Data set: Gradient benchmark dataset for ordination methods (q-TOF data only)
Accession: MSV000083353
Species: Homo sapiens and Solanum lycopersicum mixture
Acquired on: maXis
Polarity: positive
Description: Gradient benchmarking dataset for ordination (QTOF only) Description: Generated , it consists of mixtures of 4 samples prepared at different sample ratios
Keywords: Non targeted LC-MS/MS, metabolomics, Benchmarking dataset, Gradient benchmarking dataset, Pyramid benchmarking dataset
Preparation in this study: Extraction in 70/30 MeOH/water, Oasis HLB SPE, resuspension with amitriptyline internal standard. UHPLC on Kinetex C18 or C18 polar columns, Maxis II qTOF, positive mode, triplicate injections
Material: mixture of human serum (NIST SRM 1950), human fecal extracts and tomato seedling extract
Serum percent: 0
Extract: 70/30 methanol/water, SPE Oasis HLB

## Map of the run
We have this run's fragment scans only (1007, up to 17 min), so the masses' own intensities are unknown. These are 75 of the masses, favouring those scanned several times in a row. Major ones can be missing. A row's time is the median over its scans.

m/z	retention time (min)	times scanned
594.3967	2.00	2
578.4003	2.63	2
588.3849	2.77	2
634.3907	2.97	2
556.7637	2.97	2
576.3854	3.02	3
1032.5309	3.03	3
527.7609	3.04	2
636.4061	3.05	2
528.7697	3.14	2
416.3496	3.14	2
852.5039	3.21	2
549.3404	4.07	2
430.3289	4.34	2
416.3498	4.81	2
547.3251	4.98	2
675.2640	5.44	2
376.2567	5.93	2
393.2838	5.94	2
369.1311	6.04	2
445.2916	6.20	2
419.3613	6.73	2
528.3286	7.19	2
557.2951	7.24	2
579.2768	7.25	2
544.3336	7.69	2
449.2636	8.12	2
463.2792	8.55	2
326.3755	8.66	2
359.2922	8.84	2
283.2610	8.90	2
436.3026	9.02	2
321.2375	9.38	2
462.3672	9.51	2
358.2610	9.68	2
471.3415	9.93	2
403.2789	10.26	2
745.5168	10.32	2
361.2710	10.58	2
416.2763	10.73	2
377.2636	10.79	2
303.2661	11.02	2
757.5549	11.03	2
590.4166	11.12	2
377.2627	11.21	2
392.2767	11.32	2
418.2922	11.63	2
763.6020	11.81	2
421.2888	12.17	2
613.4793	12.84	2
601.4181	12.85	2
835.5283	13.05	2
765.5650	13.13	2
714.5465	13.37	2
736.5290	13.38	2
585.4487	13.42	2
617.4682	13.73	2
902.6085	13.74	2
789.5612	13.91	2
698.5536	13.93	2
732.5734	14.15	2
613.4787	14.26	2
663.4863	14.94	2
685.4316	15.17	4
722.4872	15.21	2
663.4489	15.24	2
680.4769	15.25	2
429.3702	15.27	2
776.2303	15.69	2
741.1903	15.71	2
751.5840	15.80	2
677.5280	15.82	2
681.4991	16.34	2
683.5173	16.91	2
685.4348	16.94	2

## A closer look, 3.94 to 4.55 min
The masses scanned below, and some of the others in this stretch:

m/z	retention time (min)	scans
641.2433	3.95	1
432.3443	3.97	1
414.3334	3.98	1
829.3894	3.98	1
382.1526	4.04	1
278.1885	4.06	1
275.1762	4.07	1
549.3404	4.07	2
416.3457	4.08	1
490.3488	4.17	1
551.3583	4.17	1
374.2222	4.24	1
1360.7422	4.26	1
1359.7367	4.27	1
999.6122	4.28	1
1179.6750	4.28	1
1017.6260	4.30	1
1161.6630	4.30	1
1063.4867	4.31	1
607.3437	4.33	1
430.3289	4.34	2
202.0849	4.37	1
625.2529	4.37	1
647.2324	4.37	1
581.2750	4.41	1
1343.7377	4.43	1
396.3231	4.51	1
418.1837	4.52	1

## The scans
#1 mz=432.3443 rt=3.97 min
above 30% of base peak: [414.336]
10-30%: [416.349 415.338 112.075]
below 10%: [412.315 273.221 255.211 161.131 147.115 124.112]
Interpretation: Tentatively CC1CNC2C(C)C3C(CC4C5CCC6CC(O)CCC6(C)C5CCC43C)OC2(O)C1 or a related isomer (C27H45NO3, [M+H]+). (p = 0.51).
Annotated peaks:
- 414.336 = C27H44NO2+ (loss of H2O)
- 273.221 = C19H29O+
- 255.211 = C19H27+
- 161.131 = C12H17+
- 112.075 = C6H10NO+
Possible structures for C27H45NO3 [M+H]+ (probability):
- CC1CNC2C(C)C3C(CC4C5CCC6CC(O)CCC6(C)C5CCC43C)OC2(O)C1: 24%
- CC1CNC2(CC1O)OC1CC3C4CCC5CC(O)CCC5(C)C4CCC3(C)C1C2C: 6%
- Peimine, CC1CCC2N(C1)CC1C3CC4C(CC(O)C5CC(O)CCC54C)C3CCC1C2(C)O: 3%
- not listed: 67%

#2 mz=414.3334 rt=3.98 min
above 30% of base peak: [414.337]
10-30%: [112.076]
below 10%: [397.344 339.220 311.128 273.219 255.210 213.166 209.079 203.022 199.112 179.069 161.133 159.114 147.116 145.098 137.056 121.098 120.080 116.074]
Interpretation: C27H44NO2+; most likely C27H43NO2 as [M+H]+. No structure assigned.

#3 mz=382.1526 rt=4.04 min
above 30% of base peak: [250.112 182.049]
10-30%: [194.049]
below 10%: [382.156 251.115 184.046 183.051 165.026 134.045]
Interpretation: [M+H]+ of C16H23N5O4S, probably CSc1nc(NCC=C(C)C)c2ncn(C3OC(CO)C(O)C3O)c2n1. (p = 0.77). Class: Purine nucleosides.
Annotated peaks:
- 382.156 = precursor
- 250.112 = C11H16N5S+ (piece *n1cnc2c(NCC=C(C)C)nc(SC)nc21)
- 184.046 = C5H6N5O3+
- 182.049 = C6H8N5S+
Possible structures for C16H23N5O4S [M+H]+ (probability):
- CSc1nc(NCC=C(C)C)c2ncn(C3OC(CO)C(O)C3O)c2n1: 77%
- not listed: 23%

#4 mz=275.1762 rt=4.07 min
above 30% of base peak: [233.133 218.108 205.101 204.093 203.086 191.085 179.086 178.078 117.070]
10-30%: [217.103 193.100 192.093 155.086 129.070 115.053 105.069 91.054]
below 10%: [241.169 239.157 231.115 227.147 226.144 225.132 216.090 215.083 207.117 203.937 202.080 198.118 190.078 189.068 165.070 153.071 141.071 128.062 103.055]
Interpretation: Fragments with one fitting formula: 129.070 C10H9+, 117.070 C9H9+, 115.053 C9H7+, 91.054 C7H7+. Possible markers: 91.054 (benzyl or tropylium).

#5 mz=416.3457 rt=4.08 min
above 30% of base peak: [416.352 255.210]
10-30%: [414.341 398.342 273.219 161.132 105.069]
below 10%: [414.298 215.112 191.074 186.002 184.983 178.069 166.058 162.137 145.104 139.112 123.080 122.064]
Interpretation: Fragments with one fitting formula: 161.132 C12H17+, 139.112 C9H15O+, 123.080 C8H11O+.

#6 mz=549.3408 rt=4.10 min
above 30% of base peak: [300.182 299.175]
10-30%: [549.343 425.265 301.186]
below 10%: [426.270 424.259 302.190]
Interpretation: C32H45N4O4+; most likely C32H44N4O4 as [M+H]+. No structure assigned. (p = 0.80). Class: Tetrapyrroles and derivatives. A better scan would help confirm this.
Annotated peaks:
- 549.343 = precursor
- 425.265 = C25H35N3O3+•
- 300.182 = C18H24N2O2+•
- 299.175 = C18H23N2O2+

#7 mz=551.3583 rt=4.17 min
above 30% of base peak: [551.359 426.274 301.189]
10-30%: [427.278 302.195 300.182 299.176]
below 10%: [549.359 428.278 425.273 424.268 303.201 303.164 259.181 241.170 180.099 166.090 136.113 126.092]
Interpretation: Tentative composition C32H47N4O4+. (p = 0.50).
Annotated peaks:
- 551.359 = precursor
- 426.274 = C25H36N3O3+
- 300.182 = C18H24N2O2+•
- 299.176 = C18H23N2O2+

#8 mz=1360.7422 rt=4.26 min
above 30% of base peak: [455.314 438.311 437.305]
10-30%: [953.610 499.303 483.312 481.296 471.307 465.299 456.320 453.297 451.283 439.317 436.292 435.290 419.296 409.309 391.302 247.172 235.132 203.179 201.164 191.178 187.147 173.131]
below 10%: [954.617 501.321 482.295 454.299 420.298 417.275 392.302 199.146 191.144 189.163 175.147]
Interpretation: [M+H]+ of C72H110O24; probably Coreanoside F1, CC1CCC2(C(=O)OC3OC(CO)C(O)C(O)C3O)CCC3(C)C(=CCC4C5(C)CC(O)C(O)C(C)(C(=O)OC6C(O)CC7(C)C(CCC8(C)C7CC=C7C9C(C(=O)OC%10OC(CO)C(O)C(O)C%10O)(CCC(C)C9(C)O)CCC78C)C6(CO)C(=O)O)C5CCC43C)C2C1(C)O or a near isomer. The selected precursor is its M+1 isotope peak. (p = 0.78)

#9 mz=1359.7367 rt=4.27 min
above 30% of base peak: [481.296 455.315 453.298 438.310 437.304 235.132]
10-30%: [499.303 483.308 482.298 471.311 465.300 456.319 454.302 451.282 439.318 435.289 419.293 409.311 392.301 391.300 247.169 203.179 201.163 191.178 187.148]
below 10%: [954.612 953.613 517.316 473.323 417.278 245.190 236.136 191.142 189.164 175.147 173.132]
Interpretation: [M+H]+ of C72H110O24; probably Coreanoside F1, CC1CCC2(C(=O)OC3OC(CO)C(O)C(O)C3O)CCC3(C)C(=CCC4C5(C)CC(O)C(O)C(C)(C(=O)OC6C(O)CC7(C)C(CCC8(C)C7CC=C7C9C(C(=O)OC%10OC(CO)C(O)C(O)C%10O)(CCC(C)C9(C)O)CCC78C)C6(CO)C(=O)O)C5CCC43C)C2C1(C)O or a near isomer. (p = 0.84).
Annotated peaks:
- 953.613 = C59H85O10+
- 517.316 = C30H45O7+
- 499.303 = C30H43O6+
- 483.308 = C30H43O5+
- 473.323 = C29H45O5+
- 471.311 = C29H43O5+
- 465.300 = C30H41O4+
- 455.315 = C29H43O4+
- 453.298 = C29H41O4+
- 451.282 = C29H39O4+
- 437.304 = C29H41O3+
- 435.289 = C29H39O3+
- 419.293 = C29H39O2+
- 417.278 = C29H37O2+
- 391.300 = C28H39O+
- 247.169 = C16H23O2+
- 245.190 = C17H25O+
- 235.132 = C14H19O3+
- 203.179 = C15H23+
- 201.163 = C15H21+
- 191.178 = C14H23+
- 191.142 = C13H19O+
- 187.148 = C14H19+
- 175.147 = C13H19+
- 173.132 = C13H17+
Possible structures for C72H110O24 [M+H]+ (probability):
- Coreanoside F1, CC1CCC2(C(=O)OC3OC(CO)C(O)C(O)C3O)CCC3(C)C(=CCC4C5(C)CC(O)C(O)C(C)(C(=O)OC6C(O)CC7(C)C(CCC8(C)C7CC=C7C9C(C(=O)OC%10OC(CO)C(O)C(O)C%10O)(CCC(C)C9(C)O)CCC78C)C6(CO)C(=O)O)C5CCC43C)C2C1(C)O: 26%
- CC1(C)CCC2(C(=O)OC3OC(CO)C(O)C(O)C3O)CCC3(C)C(=CCC4C5(C)CC(O)C(O)C(C)(C(=O)OC6C(O)CC7(C)C(CCC8(C)C7CC=C7C9C(O)C(C)(C)CCC9(C(=O)OC9OC(CO)C(O)C(O)C9O)CCC78C)C6(CO)C(=O)O)C5CCC43C)C2C1O: 7%
- not listed: 67%

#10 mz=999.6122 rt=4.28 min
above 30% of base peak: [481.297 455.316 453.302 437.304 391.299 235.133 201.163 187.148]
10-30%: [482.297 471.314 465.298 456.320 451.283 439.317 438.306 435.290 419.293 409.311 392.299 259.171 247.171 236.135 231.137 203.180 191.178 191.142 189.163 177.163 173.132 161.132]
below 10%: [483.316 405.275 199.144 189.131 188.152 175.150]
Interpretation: Fragments with one fitting formula: 173.132 C13H17+, 161.132 C12H17+.

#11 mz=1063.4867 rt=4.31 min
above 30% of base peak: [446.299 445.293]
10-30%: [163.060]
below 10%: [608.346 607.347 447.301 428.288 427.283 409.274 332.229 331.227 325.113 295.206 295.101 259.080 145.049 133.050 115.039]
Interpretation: C50H79O24+; most likely C50H78O24 as [M+H]+. No structure assigned. (p = 0.97).
Annotated peaks:
- 607.347 = C33H51O10+
- 445.293 = C27H41O5+
- 427.283 = C27H39O4+
- 325.113 = C12H21O10+
- 295.101 = C11H19O9+
- 163.060 = C6H11O5+
- 145.049 = C6H9O4+
- 133.050 = C5H9O4+

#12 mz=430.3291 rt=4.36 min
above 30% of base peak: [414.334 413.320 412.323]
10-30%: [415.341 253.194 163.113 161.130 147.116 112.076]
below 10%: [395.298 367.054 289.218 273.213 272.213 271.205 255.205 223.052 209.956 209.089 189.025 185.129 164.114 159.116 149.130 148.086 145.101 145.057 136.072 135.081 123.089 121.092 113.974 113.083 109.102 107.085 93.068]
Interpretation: The ion is C27H44NO3+. A better scan would help confirm this.

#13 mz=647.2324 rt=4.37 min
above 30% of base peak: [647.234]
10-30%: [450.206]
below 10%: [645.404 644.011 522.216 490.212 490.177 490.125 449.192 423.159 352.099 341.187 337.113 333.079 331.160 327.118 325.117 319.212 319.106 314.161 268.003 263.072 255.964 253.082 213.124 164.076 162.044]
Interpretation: [M+Na]+ of C36H36N2O8; probably Grossamide or its isomer, COc1cc(C2Oc3c(OC)cc(C=CC(=O)NCCc4ccc(O)cc4)cc3C2C(=O)NCCc2ccc(O)cc2)ccc1O or a near isomer. Another ion of the same compound would help confirm this. (p = 0.73).
Annotated peaks:
- 647.234 = precursor
- 522.216 = C35H31NaO3+•
- 490.212 = C34H29NNaO+
- 490.125 = C28H21NNaO6+
- 450.206 = C30H28NO3+
- 423.159 = C28H23O4+
- 352.099 = C14H19NNaO8+
- 341.187 = C23H26NaO+
- 337.113 = C14H20NNaO7+•
- 325.117 = C18H17N2O4+
- 314.161 = C18H22N2O3+•
- 213.124 = C13H18NaO+

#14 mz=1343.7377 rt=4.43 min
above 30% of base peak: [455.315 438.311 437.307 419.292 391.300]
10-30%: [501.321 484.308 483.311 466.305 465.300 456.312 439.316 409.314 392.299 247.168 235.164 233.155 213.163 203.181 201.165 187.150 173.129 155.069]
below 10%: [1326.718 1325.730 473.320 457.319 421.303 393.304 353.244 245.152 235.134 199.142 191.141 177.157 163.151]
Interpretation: Tentative composition C72H111O23+.

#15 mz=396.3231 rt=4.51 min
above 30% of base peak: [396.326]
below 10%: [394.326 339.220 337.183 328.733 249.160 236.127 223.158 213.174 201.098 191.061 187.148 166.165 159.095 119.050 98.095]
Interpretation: The ion is C27H42NO+. A better scan would help confirm this.

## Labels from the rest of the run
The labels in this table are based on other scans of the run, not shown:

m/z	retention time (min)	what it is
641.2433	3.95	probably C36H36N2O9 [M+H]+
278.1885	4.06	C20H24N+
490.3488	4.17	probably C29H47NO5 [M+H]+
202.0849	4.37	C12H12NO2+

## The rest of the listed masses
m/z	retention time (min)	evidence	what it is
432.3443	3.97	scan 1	tentatively CC1CNC2C(C)C3C(CC4C5CCC6CC(O)CCC6(C)C5CCC43C)OC2(O)C1 or an isomer, C27H45NO3 [M+H]+
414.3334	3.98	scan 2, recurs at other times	probably C27H43NO2 [M+H]+ (perhaps background, or a peak's tail)
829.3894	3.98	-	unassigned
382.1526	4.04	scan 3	likely CSc1nc(NCC=C(C)C)c2ncn(C3OC(CO)C(O)C3O)c2n1, C16H23N5O4S [M+H]+
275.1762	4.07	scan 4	unassigned
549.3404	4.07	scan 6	probably C32H44N4O4 [M+H]+
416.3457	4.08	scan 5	unassigned
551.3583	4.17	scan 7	tentatively C32H47N4O4+
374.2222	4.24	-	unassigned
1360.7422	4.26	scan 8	perhaps an isotope peak of C72H111O24+
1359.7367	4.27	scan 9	likely Coreanoside F1 or an isomer, C72H110O24 [M+H]+
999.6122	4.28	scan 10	unassigned
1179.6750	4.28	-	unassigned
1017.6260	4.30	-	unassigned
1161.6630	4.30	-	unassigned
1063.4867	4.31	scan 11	probably C50H78O24 [M+H]+
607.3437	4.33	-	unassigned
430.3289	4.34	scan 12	probably C27H44NO3+
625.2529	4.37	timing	probably [M+H]+ of the molecule that gives 647.2324 (likely Grossamide or its isomer)
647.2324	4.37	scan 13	likely Grossamide or its isomer, C36H36N2O8 [M+Na]+
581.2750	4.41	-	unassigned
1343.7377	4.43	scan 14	tentatively C72H111O23+
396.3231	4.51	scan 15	probably C27H42NO+
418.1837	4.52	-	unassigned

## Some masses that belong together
- At 4.37 min, 2 masses probably come from one molecule, likely Grossamide or its isomer (C36H36N2O8): 647.2324 [M+Na]+ and 625.2529 [M+H]+.